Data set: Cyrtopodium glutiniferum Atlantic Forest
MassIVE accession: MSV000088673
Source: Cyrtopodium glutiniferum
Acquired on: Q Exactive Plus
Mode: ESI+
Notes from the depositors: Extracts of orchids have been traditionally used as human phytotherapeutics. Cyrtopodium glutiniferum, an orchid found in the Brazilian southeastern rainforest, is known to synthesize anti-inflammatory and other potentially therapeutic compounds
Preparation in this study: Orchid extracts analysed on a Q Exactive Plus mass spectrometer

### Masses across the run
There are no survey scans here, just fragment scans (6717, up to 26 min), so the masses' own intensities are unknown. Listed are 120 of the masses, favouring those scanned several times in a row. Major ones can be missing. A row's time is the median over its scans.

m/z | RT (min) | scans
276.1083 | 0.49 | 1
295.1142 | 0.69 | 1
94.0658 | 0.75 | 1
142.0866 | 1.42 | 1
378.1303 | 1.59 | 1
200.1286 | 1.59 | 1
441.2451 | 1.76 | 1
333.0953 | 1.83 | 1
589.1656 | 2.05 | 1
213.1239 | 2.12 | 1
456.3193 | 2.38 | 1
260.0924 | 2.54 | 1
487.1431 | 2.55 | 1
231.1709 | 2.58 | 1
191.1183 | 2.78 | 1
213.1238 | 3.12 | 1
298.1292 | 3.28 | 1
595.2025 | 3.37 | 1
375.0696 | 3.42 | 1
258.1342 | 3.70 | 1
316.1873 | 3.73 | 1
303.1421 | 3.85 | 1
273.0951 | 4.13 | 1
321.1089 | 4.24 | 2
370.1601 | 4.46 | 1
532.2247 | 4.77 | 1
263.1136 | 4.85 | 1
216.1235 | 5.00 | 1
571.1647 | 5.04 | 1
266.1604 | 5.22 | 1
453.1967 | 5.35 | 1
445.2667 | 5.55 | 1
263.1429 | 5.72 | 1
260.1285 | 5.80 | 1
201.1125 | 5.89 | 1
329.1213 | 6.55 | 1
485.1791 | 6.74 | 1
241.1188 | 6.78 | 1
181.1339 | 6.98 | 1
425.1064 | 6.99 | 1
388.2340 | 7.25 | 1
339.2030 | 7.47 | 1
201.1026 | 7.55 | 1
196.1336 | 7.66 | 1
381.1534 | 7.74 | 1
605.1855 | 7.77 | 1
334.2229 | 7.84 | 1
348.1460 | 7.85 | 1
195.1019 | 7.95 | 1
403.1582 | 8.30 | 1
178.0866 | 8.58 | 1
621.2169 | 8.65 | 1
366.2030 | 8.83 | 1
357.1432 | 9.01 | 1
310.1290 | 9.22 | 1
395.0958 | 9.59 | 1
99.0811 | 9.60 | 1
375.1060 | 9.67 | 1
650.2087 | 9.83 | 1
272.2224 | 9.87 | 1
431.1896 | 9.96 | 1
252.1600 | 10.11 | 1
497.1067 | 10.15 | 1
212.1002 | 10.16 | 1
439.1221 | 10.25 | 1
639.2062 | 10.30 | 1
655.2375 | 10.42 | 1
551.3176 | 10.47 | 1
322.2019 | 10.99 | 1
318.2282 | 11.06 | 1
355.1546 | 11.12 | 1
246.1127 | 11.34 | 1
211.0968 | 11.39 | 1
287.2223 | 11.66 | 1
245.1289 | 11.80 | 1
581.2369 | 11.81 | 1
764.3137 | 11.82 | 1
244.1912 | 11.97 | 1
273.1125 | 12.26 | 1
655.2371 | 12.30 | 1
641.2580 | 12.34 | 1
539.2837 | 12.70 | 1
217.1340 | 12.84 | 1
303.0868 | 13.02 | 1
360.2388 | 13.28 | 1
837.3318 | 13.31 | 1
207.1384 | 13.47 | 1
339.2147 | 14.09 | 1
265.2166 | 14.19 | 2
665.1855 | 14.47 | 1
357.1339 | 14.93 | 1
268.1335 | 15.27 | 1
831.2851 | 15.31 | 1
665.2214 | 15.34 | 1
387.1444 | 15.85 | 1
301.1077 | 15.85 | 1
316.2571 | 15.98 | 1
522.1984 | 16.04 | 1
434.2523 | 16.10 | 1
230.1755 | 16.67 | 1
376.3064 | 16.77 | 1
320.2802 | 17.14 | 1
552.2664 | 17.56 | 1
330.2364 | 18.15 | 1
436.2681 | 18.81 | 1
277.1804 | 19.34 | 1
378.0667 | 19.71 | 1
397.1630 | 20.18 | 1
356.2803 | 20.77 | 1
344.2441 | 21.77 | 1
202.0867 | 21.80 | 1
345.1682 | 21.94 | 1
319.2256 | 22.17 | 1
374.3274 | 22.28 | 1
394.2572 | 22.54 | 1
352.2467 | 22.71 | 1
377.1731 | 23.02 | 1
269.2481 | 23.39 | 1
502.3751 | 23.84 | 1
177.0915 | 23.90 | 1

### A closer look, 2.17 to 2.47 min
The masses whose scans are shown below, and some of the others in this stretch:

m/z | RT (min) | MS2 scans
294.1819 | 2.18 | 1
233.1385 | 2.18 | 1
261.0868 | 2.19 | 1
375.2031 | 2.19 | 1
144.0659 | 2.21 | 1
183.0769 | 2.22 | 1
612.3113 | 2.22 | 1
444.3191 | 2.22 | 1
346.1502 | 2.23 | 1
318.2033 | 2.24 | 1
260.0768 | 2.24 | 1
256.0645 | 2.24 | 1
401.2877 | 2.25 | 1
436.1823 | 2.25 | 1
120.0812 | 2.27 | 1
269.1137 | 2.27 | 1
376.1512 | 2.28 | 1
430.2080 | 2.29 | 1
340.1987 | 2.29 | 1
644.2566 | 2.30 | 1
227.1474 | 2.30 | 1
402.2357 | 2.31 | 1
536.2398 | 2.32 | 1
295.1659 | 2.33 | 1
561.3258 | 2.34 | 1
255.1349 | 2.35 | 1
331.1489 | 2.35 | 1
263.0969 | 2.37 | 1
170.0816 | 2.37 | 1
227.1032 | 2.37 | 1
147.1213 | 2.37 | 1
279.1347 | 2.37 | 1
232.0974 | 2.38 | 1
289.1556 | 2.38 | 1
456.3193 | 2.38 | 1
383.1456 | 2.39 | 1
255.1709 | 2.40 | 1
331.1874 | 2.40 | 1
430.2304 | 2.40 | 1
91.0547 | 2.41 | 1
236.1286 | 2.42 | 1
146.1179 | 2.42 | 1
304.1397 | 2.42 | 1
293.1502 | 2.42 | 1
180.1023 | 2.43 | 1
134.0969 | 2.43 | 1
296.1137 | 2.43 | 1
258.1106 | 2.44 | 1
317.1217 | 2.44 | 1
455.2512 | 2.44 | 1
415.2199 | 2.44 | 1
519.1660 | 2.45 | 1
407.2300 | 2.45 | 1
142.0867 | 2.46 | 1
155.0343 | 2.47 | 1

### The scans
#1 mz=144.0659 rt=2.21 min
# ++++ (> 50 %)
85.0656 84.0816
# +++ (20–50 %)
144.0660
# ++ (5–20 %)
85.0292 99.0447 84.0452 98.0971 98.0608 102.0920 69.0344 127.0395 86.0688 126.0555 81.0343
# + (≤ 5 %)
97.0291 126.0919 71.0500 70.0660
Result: Composition C6H10NO3+; not identified further.
Peaks:
- m/z 69.0344 C4H5O+ loss of C2H5NO2
- m/z 71.0500 C4H7O+ loss of C2H3NO2
- m/z 81.0343 C5H5O+ loss of CH5NO2
- m/z 84.0452 C4H6NO+ loss of C2H4O2
- m/z 85.0292 C4H5O2+ loss of C2H5NO
- m/z 85.0656 C5H9O+ loss of CHNO2
- m/z 97.0291 C5H5O2+ loss of CH5NO
- m/z 98.0608 C5H8NO+ loss of CH2O2
- m/z 99.0447 C5H7O2+ loss of CH3NO
- m/z 126.0555 C6H8NO2+ loss of H2O
- m/z 127.0395 C6H7O3+ loss of NH3
- m/z 144.0660 precursor

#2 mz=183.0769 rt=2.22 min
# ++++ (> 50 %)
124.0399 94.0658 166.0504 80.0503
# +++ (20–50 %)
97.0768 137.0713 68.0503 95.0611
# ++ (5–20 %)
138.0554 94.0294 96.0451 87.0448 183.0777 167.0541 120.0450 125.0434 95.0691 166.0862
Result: Ion C8H11N2O3+, likely [M+H]+ of C8H10N2O3; structure open.
Peaks:
- m/z 68.0503 C4H6N+ loss of C4H5NO3
- m/z 80.0503 C5H6N+ loss of C3H5NO3
- m/z 87.0448 C4H7O2+ loss of C4H4N2O
- m/z 94.0294 C5H4NO+ loss of C3H7NO2
- m/z 94.0658 C6H8N+ loss of C2H3NO3
- m/z 95.0611 C5H7N2+ loss of C3H4O3
- m/z 96.0451 C5H6NO+ loss of C3H5NO2
- m/z 97.0768 C5H9N2+ loss of C3H2O3
- m/z 120.0450 C7H6NO+ loss of CH5NO2
- m/z 124.0399 C6H6NO2+ loss of C2H5NO
- m/z 137.0713 C7H9N2O+ loss of CH2O2
- m/z 138.0554 C7H8NO2+ loss of CH3NO
- m/z 166.0504 C8H8NO3+ loss of NH3
- m/z 183.0777 precursor

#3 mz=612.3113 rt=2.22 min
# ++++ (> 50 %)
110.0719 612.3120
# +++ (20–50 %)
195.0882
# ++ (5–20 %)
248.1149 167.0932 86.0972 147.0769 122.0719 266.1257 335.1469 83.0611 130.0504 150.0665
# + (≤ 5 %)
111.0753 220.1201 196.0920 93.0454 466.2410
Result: Ion C25H42N9O9+, likely [M+H]+ of C25H41N9O9; structure open. Class: Polypeptides.
Peaks:
- m/z 83.0611 C4H7N2+
- m/z 86.0972 C5H12N+
- m/z 110.0719 C5H8N3+
- m/z 122.0719 C6H8N3+
- m/z 130.0504 C5H8NO3+
- m/z 147.0769 C5H11N2O3+
- m/z 150.0665 C7H8N3O+
- m/z 335.1469 C13H23N2O8+
- m/z 612.3120 precursor

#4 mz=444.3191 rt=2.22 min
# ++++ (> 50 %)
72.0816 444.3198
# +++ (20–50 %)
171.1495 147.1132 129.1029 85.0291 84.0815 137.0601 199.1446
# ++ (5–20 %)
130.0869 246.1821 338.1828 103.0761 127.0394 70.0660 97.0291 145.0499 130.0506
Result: Ion C21H42N5O5+, likely [M+H]+ of C21H41N5O5; structure open. Class: Polypeptides.
Possible structures for C21H41N5O5 [M+H]+ (probability):
- CC(C)C(N)C(=O)NC(C(=O)NC(C(=O)NC(CCCCN)C(=O)O)C(C)C)C(C)C (in silico) (10%)
- not listed (90%)
Peaks:
- m/z 70.0660 C4H8N+
- m/z 72.0816 C4H10N+
- m/z 84.0815 C5H10N+
- m/z 85.0291 C4H5O2+
- m/z 97.0291 C5H5O2+
- m/z 103.0761 C5H11O2+
- m/z 127.0394 C6H7O3+
- m/z 129.1029 C6H13N2O+
- m/z 130.0506 C5H8NO3+
- m/z 130.0869 C6H12NO2+
- m/z 137.0601 C8H9O2+
- m/z 145.0499 C6H9O4+
- m/z 147.1132 C6H15N2O2+
- m/z 171.1495 C9H19N2O+
- m/z 199.1446 C10H19N2O2+
- m/z 246.1821 C11H24N3O3+ loss of C10H18N2O2
- m/z 444.3198 precursor

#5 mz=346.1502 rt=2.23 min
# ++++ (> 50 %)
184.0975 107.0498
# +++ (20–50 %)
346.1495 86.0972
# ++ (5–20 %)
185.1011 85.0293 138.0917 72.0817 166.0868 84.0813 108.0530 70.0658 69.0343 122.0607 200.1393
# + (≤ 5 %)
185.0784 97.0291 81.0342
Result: Composition C15H24NO8+; not identified further.
Peaks:
- m/z 69.0343 C4H5O+
- m/z 70.0658 C4H8N+
- m/z 72.0817 C4H10N+
- m/z 81.0342 C5H5O+
- m/z 84.0813 C5H10N+
- m/z 85.0293 C4H5O2+
- m/z 86.0972 C5H12N+
- m/z 97.0291 C5H5O2+
- m/z 107.0498 C7H7O+
- m/z 122.0607 C7H8NO+
- m/z 138.0917 C8H12NO+
- m/z 166.0868 C9H12NO2+ loss of C6H12O6
- m/z 184.0975 C9H14NO3+ loss of C6H10O5
- m/z 346.1495 precursor

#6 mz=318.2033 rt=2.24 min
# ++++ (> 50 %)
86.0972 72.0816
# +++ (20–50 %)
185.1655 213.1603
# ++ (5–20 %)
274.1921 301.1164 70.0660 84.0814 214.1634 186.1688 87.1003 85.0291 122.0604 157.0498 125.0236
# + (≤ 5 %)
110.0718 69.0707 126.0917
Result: Ion C14H28N3O5+, likely [M+H]+ of C14H27N3O5; structure open. Class: Polypeptides.
Possible structures for C14H27N3O5 [M+H]+ (probability):
- Val-Ile-Ser, CCC(C)C(NC(=O)C(N)C(C)C)C(=O)NC(CO)C(=O)O (13%)
- Val-Leu-Ser, CC(C)CC(NC(=O)C(N)C(C)C)C(=O)NC(CO)C(=O)O (6%)
- Ile-Val-Ser, CCC(C)C(N)C(=O)NC(C(=O)NC(CO)C(=O)O)C(C)C (6%)
- Leu-Val-Ser, CC(C)CC(N)C(=O)NC(C(=O)NC(CO)C(=O)O)C(C)C (3%)
- not listed (72%)
Peaks:
- m/z 69.0707 C5H9+
- m/z 70.0660 C4H8N+
- m/z 72.0816 C4H10N+
- m/z 84.0814 C5H10N+
- m/z 85.0291 C4H5O2+
- m/z 86.0972 C5H12N+
- m/z 110.0718 C5H8N3+
- m/z 122.0604 C7H8NO+
- m/z 125.0236 C6H5O3+
- m/z 126.0917 C7H12NO+ loss of C7H16N2O4
- m/z 157.0498 C7H9O4+ loss of C7H19N3O
- m/z 185.1655 C10H21N2O+ loss of C4H7NO4
- m/z 213.1603 C11H21N2O2+ loss of C3H7NO3

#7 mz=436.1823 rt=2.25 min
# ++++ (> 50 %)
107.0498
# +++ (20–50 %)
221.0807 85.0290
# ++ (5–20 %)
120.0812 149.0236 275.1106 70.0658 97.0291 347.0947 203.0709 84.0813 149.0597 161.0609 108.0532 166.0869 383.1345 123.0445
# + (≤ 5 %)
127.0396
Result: Ion C18H30NO11+, likely [M+NH4]+ of C18H26O11; structure open.
Peaks:
- m/z 85.0290 C4H5O2+
- m/z 97.0291 C5H5O2+
- m/z 107.0498 C7H7O+
- m/z 123.0445 C7H7O2+
- m/z 127.0396 C6H7O3+
- m/z 149.0236 C8H5O3+
- m/z 149.0597 C9H9O2+
- m/z 161.0609 C10H9O2+
- m/z 166.0869 C9H12NO2+
- m/z 203.0709 C12H11O3+

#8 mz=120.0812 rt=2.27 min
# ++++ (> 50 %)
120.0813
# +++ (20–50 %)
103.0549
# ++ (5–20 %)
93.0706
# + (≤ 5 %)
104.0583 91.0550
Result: Composition C8H10N+; not identified further.
Peaks:
- m/z 91.0550 C7H7+ loss of CH3N
- m/z 93.0706 C7H9+ loss of HCN
- m/z 103.0549 C8H7+ loss of NH3
- m/z 120.0813 precursor

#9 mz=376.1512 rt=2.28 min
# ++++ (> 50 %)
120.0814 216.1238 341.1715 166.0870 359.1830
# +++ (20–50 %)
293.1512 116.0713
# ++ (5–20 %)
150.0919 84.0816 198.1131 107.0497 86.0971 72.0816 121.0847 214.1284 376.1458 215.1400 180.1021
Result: Small ions: 150.0919 C9H12NO+, 120.0814 C8H10N+, 116.0713 C5H10NO2+, 107.0497 C7H7O+, 86.0971 C5H12N+, 84.0816 C5H10N+, 72.0816 C4H10N+. Commonly read as 120.0814 (phenylalanine immonium), 86.0971 (leucine or isoleucine immonium), 84.0816 (lysine or pipecolate immonium), though other structures fit.

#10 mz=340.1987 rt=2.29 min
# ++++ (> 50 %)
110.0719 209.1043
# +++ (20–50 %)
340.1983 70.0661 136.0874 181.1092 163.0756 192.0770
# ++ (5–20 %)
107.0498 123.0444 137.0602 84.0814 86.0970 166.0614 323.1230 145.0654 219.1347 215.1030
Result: Ion C15H26N5O4+, likely [M+H]+ of C15H25N5O4; structure open.
Peaks:
- m/z 70.0661 C4H8N+
- m/z 84.0814 C5H10N+
- m/z 86.0970 C5H12N+
- m/z 107.0498 C7H7O+
- m/z 110.0719 C5H8N3+
- m/z 123.0444 C7H7O2+
- m/z 136.0874 C7H10N3+
- m/z 137.0602 C8H9O2+
- m/z 145.0654 C10H9O+ loss of C5H17N5O3
- m/z 163.0756 C10H11O2+ loss of C5H15N5O2
- m/z 166.0614 C7H8N3O2+ loss of C8H18N2O2
- m/z 181.1092 C8H13N4O+ loss of C7H13NO3
- m/z 192.0770 C9H10N3O2+ loss of C6H16N2O2
- m/z 209.1043 C9H13N4O2+ loss of C6H13NO2
- m/z 215.1030 C9H15N2O4+ loss of C6H11N3
- m/z 219.1347 C9H19N2O4+ loss of C6H7N3
- m/z 340.1983 precursor

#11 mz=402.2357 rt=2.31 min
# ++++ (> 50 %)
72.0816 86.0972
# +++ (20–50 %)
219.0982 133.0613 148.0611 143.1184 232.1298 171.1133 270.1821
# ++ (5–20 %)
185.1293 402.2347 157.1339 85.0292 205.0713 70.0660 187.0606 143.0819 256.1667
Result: Ion C17H32N5O6+, likely [M+H]+ of C17H31N5O6; structure open.
Peaks:
- m/z 70.0660 C4H8N+
- m/z 72.0816 C4H10N+
- m/z 85.0292 C4H5O2+
- m/z 86.0972 C5H12N+
- m/z 133.0613 C4H9N2O3+
- m/z 143.0819 C6H11N2O2+
- m/z 143.1184 C7H15N2O+
- m/z 148.0611 C5H10NO4+
- m/z 157.1339 C8H17N2O+
- m/z 171.1133 C8H15N2O2+
- m/z 185.1293 C9H17N2O2+
- m/z 187.0606 C8H11O5+
- m/z 205.0713 C8H13O6+ loss of C9H19N5
- m/z 219.0982 C8H15N2O5+ loss of C9H17N3O
- m/z 232.1298 C9H18N3O4+ loss of C8H14N2O2
- m/z 256.1667 C12H22N3O3+ loss of C5H10N2O3
- m/z 270.1821 C13H24N3O3+ loss of C4H8N2O3
- m/z 402.2347 precursor

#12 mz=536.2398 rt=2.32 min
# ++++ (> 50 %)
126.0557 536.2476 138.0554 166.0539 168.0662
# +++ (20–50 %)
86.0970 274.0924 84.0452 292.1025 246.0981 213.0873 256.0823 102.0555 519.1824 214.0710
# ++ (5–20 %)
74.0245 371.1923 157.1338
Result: Small ions: 168.0662 C8H10NO3+, 138.0554 C7H8NO2+, 126.0557 C6H8NO2+, 102.0555 C4H8NO2+, 86.0970 C5H12N+, 84.0452 C4H6NO+, 74.0245 C2H4NO2+. Commonly read as 86.0970 (leucine or isoleucine immonium), 84.0452 (glutamate or glutamine fragment), though other structures fit.

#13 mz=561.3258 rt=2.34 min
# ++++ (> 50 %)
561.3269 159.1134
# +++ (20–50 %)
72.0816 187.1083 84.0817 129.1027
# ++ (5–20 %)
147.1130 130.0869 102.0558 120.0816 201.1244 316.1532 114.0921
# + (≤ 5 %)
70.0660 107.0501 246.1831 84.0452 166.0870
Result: Ion C24H45N6O9+, likely [M+H]+ of C24H44N6O9; structure open. Class: Carboxylic acids and derivatives.
Possible structures for C24H44N6O9 [M+H]+ (probability):
- CC(C)C(NC(=O)C(N)CO)C(=O)NC(CCC(=O)O)C(=O)NC(C(=O)NC(CCCCN)C(=O)O)C(C)C (in silico) (11%)
- not listed (89%)
Peaks:
- m/z 70.0660 C4H8N+
- m/z 72.0816 C4H10N+
- m/z 84.0452 C4H6NO+
- m/z 84.0817 C5H10N+
- m/z 102.0558 C4H8NO2+
- m/z 107.0501 C7H7O+
- m/z 114.0921 C6H12NO+
- m/z 120.0816 C8H10N+
- m/z 129.1027 C6H13N2O+
- m/z 130.0869 C6H12NO2+
- m/z 147.1130 C6H15N2O2+
- m/z 159.1134 C7H15N2O2+
- m/z 166.0870 C9H12NO2+
- m/z 187.1083 C8H15N2O3+
- m/z 201.1244 C9H17N2O3+
- m/z 246.1831 C11H24N3O3+
- m/z 316.1532 C15H24O7+•
- m/z 561.3269 precursor

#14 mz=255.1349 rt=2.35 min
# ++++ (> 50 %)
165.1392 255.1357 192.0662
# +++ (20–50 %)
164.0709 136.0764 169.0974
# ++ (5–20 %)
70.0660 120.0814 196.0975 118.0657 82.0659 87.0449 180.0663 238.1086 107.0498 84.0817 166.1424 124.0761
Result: Composition C12H19N2O4+; not identified further.
Peaks:
- m/z 70.0660 C4H8N+ loss of C8H11NO4
- m/z 82.0659 C5H8N+ loss of C7H11NO4
- m/z 84.0817 C5H10N+ loss of C7H9NO4
- m/z 87.0449 C4H7O2+ loss of C8H12N2O2
- m/z 107.0498 C7H7O+ loss of C5H12N2O3
- m/z 118.0657 C8H8N+ loss of C4H11NO4
- m/z 120.0814 C8H10N+ loss of C4H9NO4
- m/z 124.0761 C7H10NO+ loss of C5H9NO3
- m/z 136.0764 C8H10NO+ loss of C4H9NO3
- m/z 164.0709 C9H10NO2+ loss of C3H9NO2
- m/z 165.1392 C10H17N2+ loss of C2H2O4
- m/z 169.0974 C8H13N2O2+ loss of C4H6O2
- m/z 180.0663 C9H10NO3+ loss of C3H9NO
- m/z 192.0662 C10H10NO3+
- m/z 196.0975 C10H14NO3+ loss of C2H5NO
- m/z 238.1086 C12H16NO4+ loss of NH3
- m/z 255.1357 precursor

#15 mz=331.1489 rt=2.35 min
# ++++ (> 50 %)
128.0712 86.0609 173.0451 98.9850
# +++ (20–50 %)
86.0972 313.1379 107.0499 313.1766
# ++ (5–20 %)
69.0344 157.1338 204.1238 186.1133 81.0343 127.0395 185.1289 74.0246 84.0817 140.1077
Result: Small ions: 140.1077 C8H14NO+, 128.0712 C6H10NO2+, 127.0395 C6H7O3+, 107.0499 C7H7O+, 86.0972 C5H12N+, 86.0609 C4H8NO+, 84.0817 C5H10N+, 81.0343 C5H5O+. Commonly read as 86.0972 (leucine or isoleucine immonium), though other structures fit. Candidate ion formulas, none certain: C12H24N2NaO7+ 0.21.

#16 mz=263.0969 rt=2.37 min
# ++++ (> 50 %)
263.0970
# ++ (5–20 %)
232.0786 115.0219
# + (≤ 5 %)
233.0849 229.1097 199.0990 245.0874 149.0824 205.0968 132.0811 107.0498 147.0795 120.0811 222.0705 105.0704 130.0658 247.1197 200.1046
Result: Thiochrome, CC1=C(CCO)SC2=Nc3nc(C)ncc3CN21; C12H14N4OS, [M+H]+. No standard was run. Class: Diazines.
Possible structures for C12H14N4OS [M+H]+ (probability):
- Thiochrome, CC1=C(CCO)SC2=Nc3nc(C)ncc3CN21 (90%)
- not listed (10%)
Peaks:
- m/z 105.0704 C8H9+ loss of C4H6N4OS
- m/z 107.0498 C7H7O+ loss of C5H8N4S
- m/z 115.0219 C5H7OS+ loss of C7H8N4
- m/z 120.0811 C8H10N+ loss of C4H5N3OS
- m/z 130.0658 C9H8N+ loss of C3H7N3OS
- m/z 132.0811 C9H10N+ loss of C3H5N3OS
- m/z 147.0795 C8H9N3+•
- m/z 149.0824 C7H9N4+ loss of C5H6OS
- m/z 199.0990 C11H11N4+ loss of CH4OS
- m/z 222.0705 C10H12N3OS+ loss of C2H3N
- m/z 229.1097 C12H13N4O+ loss of H2S
- m/z 232.0786 C11H12N4S+•
- m/z 245.0874 C12H13N4S+ loss of H2O
- m/z 263.0970 precursor

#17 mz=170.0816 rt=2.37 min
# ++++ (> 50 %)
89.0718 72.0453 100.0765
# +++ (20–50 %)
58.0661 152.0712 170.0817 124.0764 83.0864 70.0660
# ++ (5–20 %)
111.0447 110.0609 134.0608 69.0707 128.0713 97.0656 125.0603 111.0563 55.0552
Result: Composition C8H12NO3+; not identified further.
Peaks:
- m/z 55.0552 C4H7+ loss of C4H5NO3
- m/z 58.0661 C3H8N+ loss of C5H4O3
- m/z 69.0707 C5H9+ loss of C3H3NO3
- m/z 70.0660 C4H8N+ loss of C4H4O3
- m/z 72.0453 C3H6NO+ loss of C5H6O2
- m/z 83.0864 C6H11+ loss of C2HNO3
- m/z 97.0656 C6H9O+ loss of C2H3NO2
- m/z 100.0765 C5H10NO+ loss of C3H2O2
- m/z 110.0609 C6H8NO+ loss of C2H4O2
- m/z 111.0447 C6H7O2+ loss of C2H5NO
- m/z 124.0764 C7H10NO+ loss of CH2O2
- m/z 125.0603 C7H9O2+ loss of CH3NO
- m/z 128.0713 C6H10NO2+ loss of C2H2O
- m/z 134.0608 C8H8NO+ loss of 2 H2O
- m/z 152.0712 C8H10NO2+ loss of H2O
- m/z 170.0817 precursor

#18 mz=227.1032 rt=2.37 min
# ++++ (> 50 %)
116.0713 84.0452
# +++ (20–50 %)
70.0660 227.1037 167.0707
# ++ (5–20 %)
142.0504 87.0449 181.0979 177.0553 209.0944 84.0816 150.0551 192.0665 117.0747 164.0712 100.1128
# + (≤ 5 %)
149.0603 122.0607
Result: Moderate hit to PyroGlu-Pro, O=C1CCC(C(=O)N2CCCC2C(=O)O)N1; C10H14N2O4 as [M+H]+. The formula is firmer than the structure. Class: Organic acids and derivatives / Carboxylic acids and derivatives.
Peaks:
- m/z 70.0660 C4H8N+ loss of C6H7NO4
- m/z 84.0452 C4H6NO+ loss of C6H9NO3
- m/z 84.0816 C5H10N+ loss of C5H5NO4
- m/z 116.0713 C5H10NO2+ loss of C5H5NO2
- m/z 164.0712 C9H10NO2+ loss of CH5NO2
- m/z 167.0707 C9H11O3+ loss of CH4N2O
- m/z 181.0979 C9H13N2O2+ loss of CH2O2
- m/z 192.0665 C10H10NO3+ loss of H2O + NH3
- m/z 227.1037 precursor

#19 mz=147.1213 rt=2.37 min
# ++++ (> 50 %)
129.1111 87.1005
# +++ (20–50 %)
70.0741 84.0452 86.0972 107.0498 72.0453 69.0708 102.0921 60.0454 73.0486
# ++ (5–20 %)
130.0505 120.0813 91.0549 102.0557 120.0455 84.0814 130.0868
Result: Composition C7H16NO2+; not identified further. The selected precursor is its M+1 isotope peak.

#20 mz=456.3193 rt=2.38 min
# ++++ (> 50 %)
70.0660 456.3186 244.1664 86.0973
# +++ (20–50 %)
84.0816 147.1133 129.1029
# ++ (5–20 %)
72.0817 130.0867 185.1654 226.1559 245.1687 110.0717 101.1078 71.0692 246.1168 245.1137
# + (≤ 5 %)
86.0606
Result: Composition C22H42N5O5+; not identified further. Class: Polypeptides.
Peaks:
- m/z 70.0660 C4H8N+
- m/z 72.0817 C4H10N+
- m/z 84.0816 C5H10N+
- m/z 86.0606 C4H8NO+
- m/z 86.0973 C5H12N+
- m/z 101.1078 C5H13N2+
- m/z 110.0717 C5H8N3+
- m/z 129.1029 C6H13N2O+
- m/z 130.0867 C6H12NO2+
- m/z 147.1133 C6H15N2O2+
- m/z 185.1654 C10H21N2O+
- m/z 226.1559 C11H20N3O2+
- m/z 244.1664 C11H22N3O3+
- m/z 245.1137 C10H17N2O5+
- m/z 456.3186 precursor

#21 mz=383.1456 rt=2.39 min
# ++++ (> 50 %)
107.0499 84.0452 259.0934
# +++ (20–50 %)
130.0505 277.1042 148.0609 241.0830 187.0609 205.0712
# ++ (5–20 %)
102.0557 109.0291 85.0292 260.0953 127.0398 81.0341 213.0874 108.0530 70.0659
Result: Ion C17H23N2O8+, likely [M+H]+ of C17H22N2O8; structure open. Class: Carboxylic acids and derivatives.
Peaks:
- m/z 70.0659 C4H8N+
- m/z 81.0341 C5H5O+
- m/z 84.0452 C4H6NO+
- m/z 85.0292 C4H5O2+
- m/z 102.0557 C4H8NO2+
- m/z 107.0499 C7H7O+
- m/z 109.0291 C6H5O2+
- m/z 127.0398 C6H7O3+
- m/z 130.0505 C5H8NO3+
- m/z 148.0609 C5H10NO4+
- m/z 187.0609 C8H11O5+ loss of C9H12N2O3
- m/z 205.0712 C8H13O6+ loss of C9H10N2O2
- m/z 213.0874 C9H13N2O4+ loss of C8H10O4
- m/z 241.0830 C10H13N2O5+ loss of C7H10O3
- m/z 259.0934 C10H15N2O6+ loss of C7H8O2
- m/z 277.1042 C10H17N2O7+ loss of C7H6O

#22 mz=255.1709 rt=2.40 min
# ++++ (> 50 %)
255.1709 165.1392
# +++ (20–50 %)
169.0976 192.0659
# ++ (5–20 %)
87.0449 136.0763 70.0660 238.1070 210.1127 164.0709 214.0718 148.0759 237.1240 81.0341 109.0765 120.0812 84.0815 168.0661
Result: Best ion formula, uncertain: C13H23N2O3+. This ion alone may not settle the call.
Peaks:
- m/z 70.0660 C4H8N+ loss of C9H15NO3
- m/z 81.0341 C5H5O+ loss of C8H18N2O2
- m/z 84.0815 C5H10N+ loss of C8H13NO3
- m/z 87.0449 C4H7O2+ loss of C9H16N2O
- m/z 109.0765 C6H9N2+ loss of C7H14O3
- m/z 120.0812 C8H10N+ loss of C5H13NO3
- m/z 136.0763 C8H10NO+ loss of C5H13NO2
- m/z 165.1392 C10H17N2+ loss of C3H6O3
- m/z 168.0661 C8H10NO3+ loss of C5H13N
- m/z 169.0976 C8H13N2O2+ loss of C5H10O
- m/z 210.1127 C11H16NO3+ loss of C2H7N
- m/z 255.1709 precursor

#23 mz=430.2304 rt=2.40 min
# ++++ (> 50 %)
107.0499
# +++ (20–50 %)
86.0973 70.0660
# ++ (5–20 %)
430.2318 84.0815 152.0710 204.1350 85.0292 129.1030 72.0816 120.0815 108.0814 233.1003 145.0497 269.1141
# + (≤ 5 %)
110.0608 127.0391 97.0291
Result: Small ions: 152.0710 C8H10NO2+, 129.1030 C6H13N2O+, 120.0815 C8H10N+, 108.0814 C7H10N+, 107.0499 C7H7O+, 86.0973 C5H12N+, 85.0292 C4H5O2+, 84.0815 C5H10N+, 72.0816 C4H10N+, 70.0660 C4H8N+. Commonly read as 86.0973 (leucine or isoleucine immonium), 70.0660 (proline immonium), though other structures fit. Candidate ion formulas, none certain: C18H32N5O7+ 0.30.

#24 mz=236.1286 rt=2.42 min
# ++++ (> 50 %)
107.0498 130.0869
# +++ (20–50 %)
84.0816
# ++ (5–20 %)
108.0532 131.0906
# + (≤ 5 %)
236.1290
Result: Ion C13H18NO3+, likely [M+H]+ of C13H17NO3; structure open.
Peaks:
- m/z 84.0816 C5H10N+ loss of C8H8O3
- m/z 107.0498 C7H7O+ loss of C6H11NO2
- m/z 130.0869 C6H12NO2+ loss of C7H6O
- m/z 236.1290 precursor

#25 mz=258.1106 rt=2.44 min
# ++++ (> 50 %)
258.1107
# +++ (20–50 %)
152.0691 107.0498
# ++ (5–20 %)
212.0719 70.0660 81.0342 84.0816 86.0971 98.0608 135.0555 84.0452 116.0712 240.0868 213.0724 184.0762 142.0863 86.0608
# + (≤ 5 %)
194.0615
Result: Elutes with scan 24, and the two masses fit one molecule, C13H17NO3, as [M+H]+ there and [M+Na]+ here. [M+Na]+ of C13H17NO3; a weak lead is O=C(O)C1(NCc2ccccc2O)CCCC1 or something close to it.
Peaks:
- m/z 70.0660 C4H8N+ loss of C9H9NaO3
- m/z 81.0342 C5H5O+ loss of C8H12NNaO2
- m/z 84.0452 C4H6NO+ loss of C9H11NaO2
- m/z 84.0816 C5H10N+ loss of C8H7NaO3
- m/z 86.0608 C4H8NO+ loss of C9H9NaO2
- m/z 86.0971 C5H12N+ loss of C8H5NaO3
- m/z 98.0608 C5H8NO+ loss of C8H9NaO2
- m/z 107.0498 C7H7O+ loss of C6H10NNaO2
- m/z 116.0712 C5H10NO2+ loss of C8H7NaO
- m/z 142.0863 C7H12NO2+ loss of C6H5NaO
- m/z 152.0691 C6H11NNaO2+ loss of C7H6O
- m/z 184.0762 C12H10NO+
- m/z 258.1107 precursor

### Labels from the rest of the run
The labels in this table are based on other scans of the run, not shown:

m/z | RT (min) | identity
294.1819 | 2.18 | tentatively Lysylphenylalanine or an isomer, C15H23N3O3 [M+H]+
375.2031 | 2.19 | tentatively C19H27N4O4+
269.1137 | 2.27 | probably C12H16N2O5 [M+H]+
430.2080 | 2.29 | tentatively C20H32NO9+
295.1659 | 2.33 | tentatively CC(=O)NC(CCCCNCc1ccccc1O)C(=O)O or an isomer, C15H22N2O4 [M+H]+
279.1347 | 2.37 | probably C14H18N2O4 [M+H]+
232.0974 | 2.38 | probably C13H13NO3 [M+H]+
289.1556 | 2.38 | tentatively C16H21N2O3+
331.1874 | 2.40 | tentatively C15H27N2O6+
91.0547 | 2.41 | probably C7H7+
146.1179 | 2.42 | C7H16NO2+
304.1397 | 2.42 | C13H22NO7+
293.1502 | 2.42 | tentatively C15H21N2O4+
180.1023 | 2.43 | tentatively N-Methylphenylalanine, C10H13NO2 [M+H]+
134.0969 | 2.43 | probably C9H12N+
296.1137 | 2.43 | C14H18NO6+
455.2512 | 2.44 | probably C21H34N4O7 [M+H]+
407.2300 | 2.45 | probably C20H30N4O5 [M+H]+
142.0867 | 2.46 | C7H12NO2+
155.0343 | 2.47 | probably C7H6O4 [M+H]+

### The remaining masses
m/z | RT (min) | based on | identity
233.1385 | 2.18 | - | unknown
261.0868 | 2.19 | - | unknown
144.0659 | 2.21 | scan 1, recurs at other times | C6H10NO3+ (perhaps background, or a peak's tail)
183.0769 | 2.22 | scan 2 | probably C8H10N2O3 [M+H]+
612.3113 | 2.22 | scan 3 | probably C25H41N9O9 [M+H]+
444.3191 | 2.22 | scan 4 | probably C21H41N5O5 [M+H]+
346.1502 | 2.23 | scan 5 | C15H24NO8+
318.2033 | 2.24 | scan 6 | probably C14H27N3O5 [M+H]+
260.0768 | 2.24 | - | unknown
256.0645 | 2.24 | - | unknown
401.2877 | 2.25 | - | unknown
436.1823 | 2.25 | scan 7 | probably C18H26O11 [M+NH4]+
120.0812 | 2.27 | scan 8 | C8H10N+
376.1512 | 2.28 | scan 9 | unknown
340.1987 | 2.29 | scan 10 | probably C15H25N5O4 [M+H]+
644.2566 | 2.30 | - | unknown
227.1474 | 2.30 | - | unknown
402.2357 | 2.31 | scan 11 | probably C17H31N5O6 [M+H]+
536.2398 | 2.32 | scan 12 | unknown
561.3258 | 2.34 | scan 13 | probably C24H44N6O9 [M+H]+
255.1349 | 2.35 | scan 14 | C12H19N2O4+
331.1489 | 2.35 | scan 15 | unknown
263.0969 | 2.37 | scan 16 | Thiochrome, C12H14N4OS [M+H]+
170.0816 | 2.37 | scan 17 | C8H12NO3+
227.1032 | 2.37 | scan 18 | tentatively PyroGlu-Pro or an isomer, C10H14N2O4 [M+H]+
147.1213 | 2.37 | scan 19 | perhaps an isotope peak of C7H16NO2+
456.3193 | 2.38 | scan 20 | C22H42N5O5+
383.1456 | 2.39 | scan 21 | probably C17H22N2O8 [M+H]+
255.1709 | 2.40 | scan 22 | tentatively C13H23N2O3+
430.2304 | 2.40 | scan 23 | unknown
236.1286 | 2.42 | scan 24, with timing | probably [M+H]+ of the molecule that gives 258.1106 (tentatively O=C(O)C1(NCc2ccccc2O)CCCC1 or an isomer)
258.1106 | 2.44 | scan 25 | tentatively O=C(O)C1(NCc2ccccc2O)CCCC1 or an isomer, C13H17NO3 [M+Na]+
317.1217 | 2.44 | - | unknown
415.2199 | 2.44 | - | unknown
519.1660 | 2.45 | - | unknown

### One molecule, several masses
- At 2.44 min, 2 masses probably come from one molecule, tentatively O=C(O)C1(NCc2ccccc2O)CCCC1 or an isomer (C13H17NO3): 258.1106 [M+Na]+ and 236.1286 [M+H]+.